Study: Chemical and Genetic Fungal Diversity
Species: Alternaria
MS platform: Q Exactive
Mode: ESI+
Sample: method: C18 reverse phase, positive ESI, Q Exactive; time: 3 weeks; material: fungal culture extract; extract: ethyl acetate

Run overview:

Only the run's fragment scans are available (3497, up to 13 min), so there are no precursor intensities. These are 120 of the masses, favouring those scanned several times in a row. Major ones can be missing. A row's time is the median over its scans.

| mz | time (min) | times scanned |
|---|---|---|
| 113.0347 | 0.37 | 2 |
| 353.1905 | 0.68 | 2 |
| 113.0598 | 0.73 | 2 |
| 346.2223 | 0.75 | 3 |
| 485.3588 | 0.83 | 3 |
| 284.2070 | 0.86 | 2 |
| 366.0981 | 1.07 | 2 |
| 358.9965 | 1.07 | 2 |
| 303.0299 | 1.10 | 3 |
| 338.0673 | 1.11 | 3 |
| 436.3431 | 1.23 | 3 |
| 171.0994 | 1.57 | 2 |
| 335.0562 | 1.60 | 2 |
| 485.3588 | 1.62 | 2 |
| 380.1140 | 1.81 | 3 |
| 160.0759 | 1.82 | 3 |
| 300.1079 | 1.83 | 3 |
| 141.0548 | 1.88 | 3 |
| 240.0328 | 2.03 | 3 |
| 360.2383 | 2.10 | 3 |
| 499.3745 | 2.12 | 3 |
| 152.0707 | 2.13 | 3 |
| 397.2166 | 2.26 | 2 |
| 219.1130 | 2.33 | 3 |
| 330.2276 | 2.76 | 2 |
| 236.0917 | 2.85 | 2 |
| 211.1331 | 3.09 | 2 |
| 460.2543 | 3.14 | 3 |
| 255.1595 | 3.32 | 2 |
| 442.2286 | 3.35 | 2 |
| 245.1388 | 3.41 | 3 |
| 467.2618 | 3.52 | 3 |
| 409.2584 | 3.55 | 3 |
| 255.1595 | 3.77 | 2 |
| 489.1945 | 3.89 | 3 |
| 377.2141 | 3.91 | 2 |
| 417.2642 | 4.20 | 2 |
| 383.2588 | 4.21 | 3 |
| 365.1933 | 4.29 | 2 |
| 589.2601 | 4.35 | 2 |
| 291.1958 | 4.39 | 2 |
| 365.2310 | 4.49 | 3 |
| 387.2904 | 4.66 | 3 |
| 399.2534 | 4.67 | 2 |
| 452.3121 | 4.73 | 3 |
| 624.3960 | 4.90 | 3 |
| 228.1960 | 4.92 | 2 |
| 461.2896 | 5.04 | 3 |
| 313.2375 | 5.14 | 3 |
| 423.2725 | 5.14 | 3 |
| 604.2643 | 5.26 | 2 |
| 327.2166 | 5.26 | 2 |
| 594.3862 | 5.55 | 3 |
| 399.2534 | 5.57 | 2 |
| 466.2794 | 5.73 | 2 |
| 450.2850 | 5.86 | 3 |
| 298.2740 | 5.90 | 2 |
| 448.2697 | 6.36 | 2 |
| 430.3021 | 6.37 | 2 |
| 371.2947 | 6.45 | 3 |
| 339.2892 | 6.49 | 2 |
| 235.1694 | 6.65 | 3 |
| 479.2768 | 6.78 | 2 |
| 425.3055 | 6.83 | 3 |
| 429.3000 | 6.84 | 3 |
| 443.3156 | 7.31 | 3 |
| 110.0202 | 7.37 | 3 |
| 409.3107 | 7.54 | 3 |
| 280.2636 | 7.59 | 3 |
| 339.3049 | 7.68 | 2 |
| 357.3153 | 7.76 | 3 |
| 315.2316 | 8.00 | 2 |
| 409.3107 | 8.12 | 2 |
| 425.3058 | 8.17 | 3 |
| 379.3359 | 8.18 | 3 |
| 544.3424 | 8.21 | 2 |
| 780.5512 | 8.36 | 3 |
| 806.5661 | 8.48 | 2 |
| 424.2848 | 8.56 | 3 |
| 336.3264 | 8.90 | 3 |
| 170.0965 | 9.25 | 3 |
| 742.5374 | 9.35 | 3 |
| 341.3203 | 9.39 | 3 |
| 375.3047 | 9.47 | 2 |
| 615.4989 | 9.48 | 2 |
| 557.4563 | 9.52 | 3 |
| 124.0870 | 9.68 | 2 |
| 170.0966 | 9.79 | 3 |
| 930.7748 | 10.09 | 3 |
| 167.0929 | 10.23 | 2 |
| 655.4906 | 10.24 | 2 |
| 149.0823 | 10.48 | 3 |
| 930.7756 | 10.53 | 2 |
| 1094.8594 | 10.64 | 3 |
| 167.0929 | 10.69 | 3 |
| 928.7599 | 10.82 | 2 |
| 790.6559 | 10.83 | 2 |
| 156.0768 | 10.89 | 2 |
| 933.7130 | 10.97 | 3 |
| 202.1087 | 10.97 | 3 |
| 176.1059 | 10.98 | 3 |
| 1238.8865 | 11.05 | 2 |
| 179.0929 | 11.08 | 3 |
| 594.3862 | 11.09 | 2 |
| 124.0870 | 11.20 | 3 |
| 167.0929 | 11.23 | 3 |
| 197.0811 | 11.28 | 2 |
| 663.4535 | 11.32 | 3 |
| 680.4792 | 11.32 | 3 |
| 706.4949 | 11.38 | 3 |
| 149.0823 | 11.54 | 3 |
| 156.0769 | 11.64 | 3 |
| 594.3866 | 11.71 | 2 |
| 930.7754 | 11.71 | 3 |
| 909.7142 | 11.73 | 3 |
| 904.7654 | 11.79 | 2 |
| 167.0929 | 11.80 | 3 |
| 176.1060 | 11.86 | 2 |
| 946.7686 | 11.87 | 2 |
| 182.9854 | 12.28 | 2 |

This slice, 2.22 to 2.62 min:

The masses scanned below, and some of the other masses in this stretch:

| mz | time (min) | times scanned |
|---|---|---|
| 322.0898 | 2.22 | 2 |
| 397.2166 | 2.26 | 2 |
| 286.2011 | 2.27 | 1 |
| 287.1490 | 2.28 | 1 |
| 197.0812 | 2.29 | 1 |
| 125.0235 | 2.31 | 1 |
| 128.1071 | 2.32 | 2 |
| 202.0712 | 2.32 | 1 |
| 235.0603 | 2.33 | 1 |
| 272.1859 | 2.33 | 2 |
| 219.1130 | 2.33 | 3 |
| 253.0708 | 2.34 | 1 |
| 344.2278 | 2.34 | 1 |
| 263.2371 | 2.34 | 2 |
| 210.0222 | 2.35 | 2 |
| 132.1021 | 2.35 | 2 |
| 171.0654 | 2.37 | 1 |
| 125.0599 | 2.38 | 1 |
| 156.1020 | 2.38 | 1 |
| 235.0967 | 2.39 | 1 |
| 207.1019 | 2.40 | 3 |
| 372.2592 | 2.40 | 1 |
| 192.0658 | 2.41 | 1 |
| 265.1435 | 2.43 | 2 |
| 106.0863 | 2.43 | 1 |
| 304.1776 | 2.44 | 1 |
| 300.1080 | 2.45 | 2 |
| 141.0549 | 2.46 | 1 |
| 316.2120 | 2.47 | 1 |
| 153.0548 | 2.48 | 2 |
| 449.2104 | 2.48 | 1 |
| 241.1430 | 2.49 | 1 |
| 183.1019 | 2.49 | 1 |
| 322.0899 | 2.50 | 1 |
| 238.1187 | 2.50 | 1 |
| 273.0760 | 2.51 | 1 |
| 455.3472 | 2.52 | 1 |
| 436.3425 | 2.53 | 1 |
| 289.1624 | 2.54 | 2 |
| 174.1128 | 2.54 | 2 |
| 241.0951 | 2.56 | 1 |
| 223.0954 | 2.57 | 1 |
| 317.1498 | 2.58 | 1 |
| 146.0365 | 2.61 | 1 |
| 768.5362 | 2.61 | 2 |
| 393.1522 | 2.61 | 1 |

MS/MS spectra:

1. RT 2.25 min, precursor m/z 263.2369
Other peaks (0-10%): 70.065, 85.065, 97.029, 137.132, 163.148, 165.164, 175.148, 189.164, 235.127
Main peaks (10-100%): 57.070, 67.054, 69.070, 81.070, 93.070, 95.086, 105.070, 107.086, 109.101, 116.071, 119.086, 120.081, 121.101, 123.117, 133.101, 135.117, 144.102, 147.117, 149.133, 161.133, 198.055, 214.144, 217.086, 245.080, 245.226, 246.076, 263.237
Mass differences fit H2O to 245.226. By mass alone: 165.164 C12H21+, 163.148 C12H19+, 161.133 C12H17+, 149.133 C11H17+, 147.117 C11H15+, 137.132 C10H17+, 135.117 C10H15+, 119.086 C9H11+, 109.101 C8H13+, 107.086 C8H11+, 105.070 C8H9+, 95.086 C7H11+, 93.070 C7H9+, 85.065 C5H9O+, 81.070 C6H9+, 69.070 C5H9+, 67.054 C5H7+, 57.070 C4H9+.

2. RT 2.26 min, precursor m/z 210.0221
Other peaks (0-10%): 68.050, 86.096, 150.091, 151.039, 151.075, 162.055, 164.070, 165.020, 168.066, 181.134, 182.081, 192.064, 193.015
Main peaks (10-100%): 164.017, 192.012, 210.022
Likely formula C9H7NO3S ([M+H]+, ion C9H8NO3S+). This scan alone may not settle the call.
Assigned peaks: 164.017: C8H6NOS+ (loss of CH2O2); 192.012: C9H6NO2S+ (loss of H2O); 210.022: C9H8NO3S+ precursor

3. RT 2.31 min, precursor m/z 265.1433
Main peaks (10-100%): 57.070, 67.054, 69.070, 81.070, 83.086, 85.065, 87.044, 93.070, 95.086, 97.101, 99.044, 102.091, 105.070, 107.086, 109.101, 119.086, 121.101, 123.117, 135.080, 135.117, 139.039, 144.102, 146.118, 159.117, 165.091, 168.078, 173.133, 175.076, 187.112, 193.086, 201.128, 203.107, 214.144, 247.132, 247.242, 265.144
Likely formula C15H20O4 ([M+H]+, ion C15H21O4+).
Assigned peaks: 57.070: C4H9+; 67.054: C5H7+; 69.070: C5H9+; 81.070: C6H9+; 83.086: C6H11+; 85.065: C5H9O+; 87.044: C4H7O2+; 93.070: C7H9+; 95.086: C7H11+; 97.101: C7H13+; 99.044: C5H7O2+; 105.070: C8H9+; 107.086: C8H11+; 109.101: C8H13+; 119.086: C9H11+; 135.080: C9H11O+; 135.117: C10H15+; 139.039: C7H7O3+; 159.117: C12H15+; 165.091: C10H13O2+; 168.078: C9H12O3+•; 173.133: C13H17+ (loss of C2H4O4); 175.076: C11H11O2+ (loss of C4H10O2); 187.112: C13H15O+ (loss of C2H6O3); 193.086: C11H13O3+ (loss of C4H8O); 201.128: C14H17O+ (loss of CH2O2 + H2O); 203.107: C13H15O2+ (loss of C2H6O2); 247.132: C15H19O3+ (loss of H2O); 265.144: C15H21O4+ precursor

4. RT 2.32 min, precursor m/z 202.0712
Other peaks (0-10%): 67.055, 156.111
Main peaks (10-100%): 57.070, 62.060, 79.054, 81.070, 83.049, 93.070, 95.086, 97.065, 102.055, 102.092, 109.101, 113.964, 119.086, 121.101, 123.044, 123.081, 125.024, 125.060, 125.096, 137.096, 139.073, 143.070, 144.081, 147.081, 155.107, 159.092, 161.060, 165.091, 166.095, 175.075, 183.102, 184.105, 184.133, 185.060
Tentative composition C8H12NO5+.

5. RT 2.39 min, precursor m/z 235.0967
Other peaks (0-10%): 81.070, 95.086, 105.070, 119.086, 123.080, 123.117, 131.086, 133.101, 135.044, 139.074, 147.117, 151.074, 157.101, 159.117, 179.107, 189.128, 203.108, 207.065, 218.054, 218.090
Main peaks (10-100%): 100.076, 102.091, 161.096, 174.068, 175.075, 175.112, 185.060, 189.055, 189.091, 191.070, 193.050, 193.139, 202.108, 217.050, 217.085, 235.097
Likely formula C13H14O4 ([M+H]+, ion C13H15O4+).
Assigned peaks: 81.070: C6H9+; 95.086: C7H11+; 105.070: C8H9+; 119.086: C9H11+; 123.080: C8H11O+; 131.086: C10H11+; 135.044: C8H7O2+; 147.117: C11H15+ (loss of C2O4); 157.101: C12H13+ (loss of CH2O4); 161.096: C11H13O+ (loss of C2H2O3); 174.068: C11H10O2+•; 175.075: C11H11O2+ (loss of C2H4O2); 179.107: C11H15O2+ (loss of C2O2); 185.060: C12H9O2+; 189.055: C11H9O3+ (loss of C2H6O); 189.091: C12H13O2+ (loss of CH2O2); 191.070: C11H11O3+ (loss of C2H4O); 193.050: C10H9O4+ (loss of C3H6); 207.065: C11H11O4+ (loss of C2H4); 217.085: C13H13O3+ (loss of H2O); 235.097: C13H15O4+ precursor

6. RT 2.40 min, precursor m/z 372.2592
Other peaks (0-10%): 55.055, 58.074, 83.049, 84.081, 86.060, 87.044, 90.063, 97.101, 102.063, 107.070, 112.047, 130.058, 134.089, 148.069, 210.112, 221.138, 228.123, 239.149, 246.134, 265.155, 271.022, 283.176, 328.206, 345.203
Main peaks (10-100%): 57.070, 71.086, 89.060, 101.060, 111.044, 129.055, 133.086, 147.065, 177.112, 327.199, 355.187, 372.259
Likely formula C16H34O8 ([M+NH4]+, ion C16H38NO8+). Likely class: Organooxygen compounds. This scan alone may not settle the call.
Assigned peaks: 55.055: C4H7+; 57.070: C4H9+; 71.086: C5H11+; 83.049: C5H7O+; 89.060: C4H9O2+; 101.060: C5H9O2+; 111.044: C6H7O2+; 129.055: C6H9O3+; 147.065: C6H11O4+; 177.112: C8H17O4+; 283.176: C12H27O7+ (loss of C4H11NO); 372.259: C16H38NO8+ precursor
Structure candidates for C16H34O8 [M+NH4]+, most likely first: CCOCCOCCOCCOCCOCCOCCOCCO, p=16%; other, p=84%

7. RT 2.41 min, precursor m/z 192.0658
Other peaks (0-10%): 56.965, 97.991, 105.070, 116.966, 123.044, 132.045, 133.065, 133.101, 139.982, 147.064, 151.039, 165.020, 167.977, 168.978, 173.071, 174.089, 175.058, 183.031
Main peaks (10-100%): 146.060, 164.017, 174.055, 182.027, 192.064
Likely (2-oxo-2,3-dihydro-1H-indol-3-yl)acetic acid, O=C(O)CC1C(O)=Nc2ccccc21 (C10H9NO3, [M+H]+). Likely class: Indoles and derivatives. This scan alone may not settle the call.
Assigned peaks: 146.060: C9H8NO+ (loss of CH2O2); 174.055: C10H8NO2+ (loss of H2O); 192.064: C10H10NO3+ precursor
Structure candidates for C10H9NO3 [M+H]+, most likely first: (2-oxo-2,3-dihydro-1H-indol-3-yl)acetic acid, O=C(O)CC1C(O)=Nc2ccccc21, p=73%; 4-hydroxy-1,2-dihydroquinoline-2-carboxylic acid, O=C(O)C1C=C(O)c2ccccc2N1, p=3%; other, p=24%

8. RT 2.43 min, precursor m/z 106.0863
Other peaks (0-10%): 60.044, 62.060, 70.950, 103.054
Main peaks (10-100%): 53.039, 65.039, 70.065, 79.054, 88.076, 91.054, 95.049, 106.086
Ion formula C4H12NO2+; adduct and structure open.

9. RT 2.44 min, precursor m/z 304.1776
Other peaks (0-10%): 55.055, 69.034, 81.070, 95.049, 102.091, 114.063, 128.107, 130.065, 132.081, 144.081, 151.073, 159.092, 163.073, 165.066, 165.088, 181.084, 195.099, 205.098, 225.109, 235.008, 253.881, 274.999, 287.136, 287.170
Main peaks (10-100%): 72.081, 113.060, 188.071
By mass alone: 113.060 C6H9O2+, 72.081 C4H10N+.

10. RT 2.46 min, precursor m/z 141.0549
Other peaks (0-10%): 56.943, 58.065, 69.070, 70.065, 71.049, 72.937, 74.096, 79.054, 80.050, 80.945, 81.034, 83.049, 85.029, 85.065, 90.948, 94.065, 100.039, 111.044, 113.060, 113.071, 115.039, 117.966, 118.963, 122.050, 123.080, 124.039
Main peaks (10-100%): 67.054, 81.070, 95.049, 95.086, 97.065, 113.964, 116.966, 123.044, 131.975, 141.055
Likely formula C7H8O3 ([M+H]+, ion C7H9O3+).

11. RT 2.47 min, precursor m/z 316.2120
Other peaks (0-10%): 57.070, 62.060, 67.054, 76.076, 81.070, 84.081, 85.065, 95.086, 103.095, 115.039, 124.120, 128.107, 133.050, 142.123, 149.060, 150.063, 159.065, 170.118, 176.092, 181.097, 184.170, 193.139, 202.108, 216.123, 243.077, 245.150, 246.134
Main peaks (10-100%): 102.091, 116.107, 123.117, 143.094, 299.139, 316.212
Tentatively COC(=O)CCC(=O)OCCN1C(C)(C)CC(O)CC1(C)C or a related isomer (C16H29NO5, [M+H]+).
Assigned peaks: 62.060: C2H8NO+; 81.070: C6H9+; 84.081: C5H10N+; 102.091: C5H12NO+; 115.039: C5H7O3+; 116.107: C6H14NO+; 128.107: C7H14NO+; 216.123: C10H18NO4+; 316.212: C16H30NO5+ precursor
Structure candidates for C16H29NO5 [M+H]+, most likely first: COC(=O)CCC(=O)OCCN1C(C)(C)CC(O)CC1(C)C, p=20%; C=C(CC(=O)OC)OOCCN1C(C)(C)CC(O)CC1(C)C, p=6%; COC(=O)CCC(=O)OCCN1C(C)(C)CCC(O)C1(C)C, p=5%; COC(=O)CCC(=O)OC1CC(C)(C)N(CCO)C(C)(C)C1 (in silico), p=3%; other, p=66%

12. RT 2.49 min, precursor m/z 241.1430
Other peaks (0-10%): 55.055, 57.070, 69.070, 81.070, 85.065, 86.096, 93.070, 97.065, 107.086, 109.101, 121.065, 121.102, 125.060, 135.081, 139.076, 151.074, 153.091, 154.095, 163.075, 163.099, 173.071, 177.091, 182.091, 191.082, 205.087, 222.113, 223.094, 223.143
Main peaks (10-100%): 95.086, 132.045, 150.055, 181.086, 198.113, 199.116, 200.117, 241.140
Mass differences fit C6H10O4 to 95.086. By mass alone: 139.076 C8H11O2+, 135.081 C9H11O+, 125.060 C7H9O2+, 121.065 C8H9O+, 109.101 C8H13+, 107.086 C8H11+, 97.065 C6H9O+, 95.086 C7H11+, 93.070 C7H9+, 86.096 C5H12N+, 85.065 C5H9O+, 81.070 C6H9+, 69.070 C5H9+, 57.070 C4H9+, 55.055 C4H7+.

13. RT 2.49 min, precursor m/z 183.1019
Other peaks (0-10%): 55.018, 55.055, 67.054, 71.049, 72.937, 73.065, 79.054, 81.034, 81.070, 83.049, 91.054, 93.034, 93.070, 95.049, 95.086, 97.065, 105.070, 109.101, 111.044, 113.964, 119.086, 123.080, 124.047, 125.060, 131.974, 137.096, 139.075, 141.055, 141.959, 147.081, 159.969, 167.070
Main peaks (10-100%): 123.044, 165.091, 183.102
Ion formula C10H15O3+; adduct and structure open.
Assigned peaks: 55.018: C3H3O+; 55.055: C4H7+; 67.054: C5H7+; 71.049: C4H7O+; 73.065: C4H9O+; 79.054: C6H7+; 81.034: C5H5O+; 81.070: C6H9+; 83.049: C5H7O+; 91.054: C7H7+ (loss of C3H8O3); 93.034: C6H5O+ (loss of C4H10O2); 93.070: C7H9+ (loss of C3H6O3); 95.049: C6H7O+ (loss of C4H8O2); 95.086: C7H11+ (loss of C3H4O3); 97.065: C6H9O+ (loss of C4H6O2); 105.070: C8H9+ (loss of C2H6O3); 109.101: C8H13+ (loss of C2H2O3); 111.044: C6H7O2+ (loss of C4H8O); 119.086: C9H11+ (loss of CH2O2 + H2O); 123.044: C7H7O2+ (loss of C3H8O); 123.080: C8H11O+ (loss of C2H4O2); 125.060: C7H9O2+ (loss of C3H6O); 137.096: C9H13O+ (loss of CH2O2); 139.075: C8H11O2+ (loss of C2H4O); 141.055: C7H9O3+ (loss of C3H6); 147.081: C10H11O+ (loss of 2 H2O); 165.091: C10H13O2+ (loss of H2O); 167.070: C9H11O3+ (loss of CH4); 183.102: C10H15O3+ precursor

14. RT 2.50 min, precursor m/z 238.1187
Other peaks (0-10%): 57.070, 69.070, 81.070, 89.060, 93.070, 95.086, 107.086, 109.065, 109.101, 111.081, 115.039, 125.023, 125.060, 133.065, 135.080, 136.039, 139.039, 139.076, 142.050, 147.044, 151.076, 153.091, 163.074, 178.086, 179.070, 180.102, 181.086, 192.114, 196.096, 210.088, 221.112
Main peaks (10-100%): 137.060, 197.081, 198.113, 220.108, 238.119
Tentative composition C11H16N3O3+. This scan alone may not settle the call.
Assigned peaks: 137.060: C8H9O2+; 153.091: C9H13O2+ (loss of C2H3N3O); 181.086: C10H13O3+ (loss of CH3N3); 192.114: C10H14N3O+ (loss of CH2O2); 196.096: C10H14NO3+ (loss of CH2N2); 198.113: C10H16NO3+ (loss of CN2); 220.108: C11H14N3O2+ (loss of H2O); 238.119: C11H16N3O3+ precursor

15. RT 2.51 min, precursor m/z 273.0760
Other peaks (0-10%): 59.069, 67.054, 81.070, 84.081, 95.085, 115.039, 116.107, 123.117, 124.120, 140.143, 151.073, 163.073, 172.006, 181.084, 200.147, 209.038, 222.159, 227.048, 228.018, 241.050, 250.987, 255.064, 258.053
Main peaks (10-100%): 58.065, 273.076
Tentative composition C15H13O5+.

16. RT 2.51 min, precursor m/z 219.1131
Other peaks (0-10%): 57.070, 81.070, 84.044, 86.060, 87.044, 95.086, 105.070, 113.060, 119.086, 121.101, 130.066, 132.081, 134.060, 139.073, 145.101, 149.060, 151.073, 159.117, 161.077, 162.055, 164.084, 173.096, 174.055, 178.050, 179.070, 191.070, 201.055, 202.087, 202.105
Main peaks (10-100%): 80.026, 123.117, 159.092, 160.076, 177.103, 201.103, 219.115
Level 3: related to the [M+H]+ ion of C5:0 Serotonin, CCCCC(=O)NCCc1c[nH]c2ccc(O)cc12, with -C3H6 (-42.0470 Da). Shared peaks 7, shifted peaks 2. Likely C12H14N2O2, observed as [M+H]+. The link is tentative.
Assigned peaks: 57.070: C4H9+; 86.060: C4H8NO+; 132.081: C9H10N+ (loss of C3H5NO2); 159.092: C10H11N2+ (loss of C2H4O2); 160.076: C10H10NO+ (loss of C2H5NO); 177.103: C10H13N2O+ (loss of C2H2O); 201.103: C12H13N2O+ (loss of H2O); 202.087: C12H12NO2+ (loss of NH3); 219.115: C12H15N2O2+ precursor

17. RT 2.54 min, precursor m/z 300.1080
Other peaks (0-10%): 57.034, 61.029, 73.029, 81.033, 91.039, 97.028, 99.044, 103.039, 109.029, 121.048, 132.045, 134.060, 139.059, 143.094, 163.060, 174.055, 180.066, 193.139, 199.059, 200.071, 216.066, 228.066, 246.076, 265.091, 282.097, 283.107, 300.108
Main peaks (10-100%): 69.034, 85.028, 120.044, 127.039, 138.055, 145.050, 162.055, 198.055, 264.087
Likely formula C13H17NO7 ([M+H]+, ion C13H18NO7+).
Assigned peaks: 61.029: C2H5O2+; 69.034: C4H5O+; 85.028: C4H5O2+; 97.028: C5H5O2+; 109.029: C6H5O2+; 120.044: C7H6NO+; 127.039: C6H7O3+; 132.045: C8H6NO+; 134.060: C8H8NO+; 138.055: C7H8NO2+; 145.050: C6H9O4+; 162.055: C9H8NO2+; 180.066: C9H10NO3+; 198.055: C12H8NO2+; 216.066: C12H10NO3+; 228.066: C13H10NO3+; 246.076: C13H12NO4+ (loss of 3 H2O); 264.087: C13H14NO5+ (loss of 2 H2O); 300.108: C13H18NO7+ precursor
Structure candidates for C13H17NO7 [M+H]+, most likely first: O=C(O)c1ccccc1NC1OC(CO)C(O)C(O)C1O, p=36%; anthraniloyl-O-glucose, Nc1ccccc1C(=O)OC1OC(CO)C(O)C(O)C1O, p=5%; other, p=59%

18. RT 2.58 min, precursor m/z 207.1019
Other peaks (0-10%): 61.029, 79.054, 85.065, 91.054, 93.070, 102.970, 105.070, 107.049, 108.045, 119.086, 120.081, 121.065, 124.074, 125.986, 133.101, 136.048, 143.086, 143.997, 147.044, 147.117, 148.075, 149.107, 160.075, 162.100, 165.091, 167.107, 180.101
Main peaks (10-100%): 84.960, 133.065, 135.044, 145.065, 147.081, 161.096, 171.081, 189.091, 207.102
Ion formula C12H15O3+; adduct and structure open.
Assigned peaks: 105.070: C8H9+; 107.049: C7H7O+; 119.086: C9H11+ (loss of C3H4O3); 121.065: C8H9O+ (loss of C4H6O2); 133.065: C9H9O+ (loss of C3H6O2); 135.044: C8H7O2+ (loss of C4H8O); 143.086: C11H11+ (loss of CH2O2 + H2O); 145.065: C10H9O+ (loss of C2H6O2); 147.081: C10H11O+ (loss of C2H4O2); 161.096: C11H13O+ (loss of CH2O2); 171.081: C12H11O+ (loss of 2 H2O); 189.091: C12H13O2+ (loss of H2O); 207.102: C12H15O3+ precursor

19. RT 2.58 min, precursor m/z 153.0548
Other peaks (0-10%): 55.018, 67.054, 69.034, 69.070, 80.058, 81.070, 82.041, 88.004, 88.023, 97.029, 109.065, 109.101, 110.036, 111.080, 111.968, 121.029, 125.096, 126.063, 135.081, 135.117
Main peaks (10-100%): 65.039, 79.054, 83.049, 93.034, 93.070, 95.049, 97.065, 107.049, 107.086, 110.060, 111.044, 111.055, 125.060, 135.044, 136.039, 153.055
Ion formula C8H9O3+; adduct and structure open.
Assigned peaks: 65.039: C5H5+ (loss of C3H4O3); 67.054: C5H7+ (loss of C3H2O3); 69.034: C4H5O+ (loss of C4H4O2); 79.054: C6H7+ (loss of C2H2O3); 81.070: C6H9+ (loss of C2O3); 83.049: C5H7O+ (loss of C3H2O2); 93.034: C6H5O+ (loss of C2H4O2); 95.049: C6H7O+ (loss of C2H2O2); 97.065: C6H9O+ (loss of C2O2); 107.049: C7H7O+ (loss of CH2O2); 111.044: C6H7O2+ (loss of C2H2O); 125.060: C7H9O2+ (loss of CO); 135.044: C8H7O2+ (loss of H2O); 153.055: C8H9O3+ precursor

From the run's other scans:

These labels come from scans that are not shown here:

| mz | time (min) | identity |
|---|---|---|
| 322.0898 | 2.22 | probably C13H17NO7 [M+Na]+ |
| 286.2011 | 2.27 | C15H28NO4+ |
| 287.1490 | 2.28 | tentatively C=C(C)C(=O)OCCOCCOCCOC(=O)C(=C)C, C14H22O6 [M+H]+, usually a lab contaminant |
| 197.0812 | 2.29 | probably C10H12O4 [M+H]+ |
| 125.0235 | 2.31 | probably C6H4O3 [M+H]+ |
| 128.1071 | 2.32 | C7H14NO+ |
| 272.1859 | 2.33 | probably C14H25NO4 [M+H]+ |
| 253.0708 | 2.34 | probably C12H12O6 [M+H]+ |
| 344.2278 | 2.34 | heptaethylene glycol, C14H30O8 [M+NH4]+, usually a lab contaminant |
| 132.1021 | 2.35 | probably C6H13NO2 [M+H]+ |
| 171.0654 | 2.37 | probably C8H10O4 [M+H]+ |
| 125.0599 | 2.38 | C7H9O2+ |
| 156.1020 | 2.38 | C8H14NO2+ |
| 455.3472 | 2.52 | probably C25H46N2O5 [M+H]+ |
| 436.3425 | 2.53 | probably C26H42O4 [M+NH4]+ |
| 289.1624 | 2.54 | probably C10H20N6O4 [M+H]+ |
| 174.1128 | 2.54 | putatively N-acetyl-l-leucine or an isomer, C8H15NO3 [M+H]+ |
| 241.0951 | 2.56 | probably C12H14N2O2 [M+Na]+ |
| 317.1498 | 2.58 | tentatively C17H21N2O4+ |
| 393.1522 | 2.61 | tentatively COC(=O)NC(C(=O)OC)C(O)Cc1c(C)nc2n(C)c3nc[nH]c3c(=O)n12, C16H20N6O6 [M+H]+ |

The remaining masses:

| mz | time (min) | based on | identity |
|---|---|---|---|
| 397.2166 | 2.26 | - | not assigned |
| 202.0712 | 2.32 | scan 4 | tentatively C8H12NO5+ |
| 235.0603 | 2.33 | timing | probably [M+H-H2O]+ of the molecule that gives 253.0708 (C12H12O6) |
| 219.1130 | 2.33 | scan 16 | probably C12H14N2O2 [M+H]+ |
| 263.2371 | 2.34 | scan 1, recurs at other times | not assigned (perhaps background, or a peak's tail) |
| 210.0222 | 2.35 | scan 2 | probably C9H7NO3S [M+H]+ |
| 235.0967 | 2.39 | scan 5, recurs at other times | probably C13H14O4 [M+H]+ (perhaps background, or a peak's tail) |
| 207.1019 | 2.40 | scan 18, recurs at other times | C12H15O3+ (perhaps background, or a peak's tail) |
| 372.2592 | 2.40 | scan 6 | probably C16H34O8 [M+NH4]+ |
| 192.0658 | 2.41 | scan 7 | likely (2-oxo-2,3-dihydro-1H-indol-3-yl)acetic acid, C10H9NO3 [M+H]+ |
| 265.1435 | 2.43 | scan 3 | probably C15H20O4 [M+H]+ |
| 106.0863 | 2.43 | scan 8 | probably C4H12NO2+ |
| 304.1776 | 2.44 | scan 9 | not assigned |
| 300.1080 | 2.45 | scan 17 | probably C13H17NO7 [M+H]+ |
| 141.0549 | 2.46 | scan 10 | probably C7H8O3 [M+H]+ |
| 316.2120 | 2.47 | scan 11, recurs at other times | tentatively COC(=O)CCC(=O)OCCN1C(C)(C)CC(O)CC1(C)C or an isomer, C16H29NO5 [M+H]+, usually a lab contaminant (perhaps background, or a peak's tail) |
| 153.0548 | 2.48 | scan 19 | C8H9O3+ |
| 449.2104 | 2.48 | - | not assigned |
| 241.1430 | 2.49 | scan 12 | not assigned |
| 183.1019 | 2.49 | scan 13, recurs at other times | C10H15O3+ (perhaps background, or a peak's tail) |
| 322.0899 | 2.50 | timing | probably [M+Na]+ of the molecule that gives 300.1080 (C13H17NO7) |
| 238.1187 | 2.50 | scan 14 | tentatively C11H16N3O3+ |
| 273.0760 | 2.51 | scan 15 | tentatively C15H13O5+ |
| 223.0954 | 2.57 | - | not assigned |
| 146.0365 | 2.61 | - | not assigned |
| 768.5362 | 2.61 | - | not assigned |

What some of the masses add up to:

- At 2.34 min, 2 masses probably come from one molecule, C12H12O6: 253.0708 [M+H]+ and 235.0603 [M+H-H2O]+.
- At 2.45 min, 2 masses probably come from one molecule, C13H17NO7: 300.1080 [M+H]+ and 322.0899 [M+Na]+.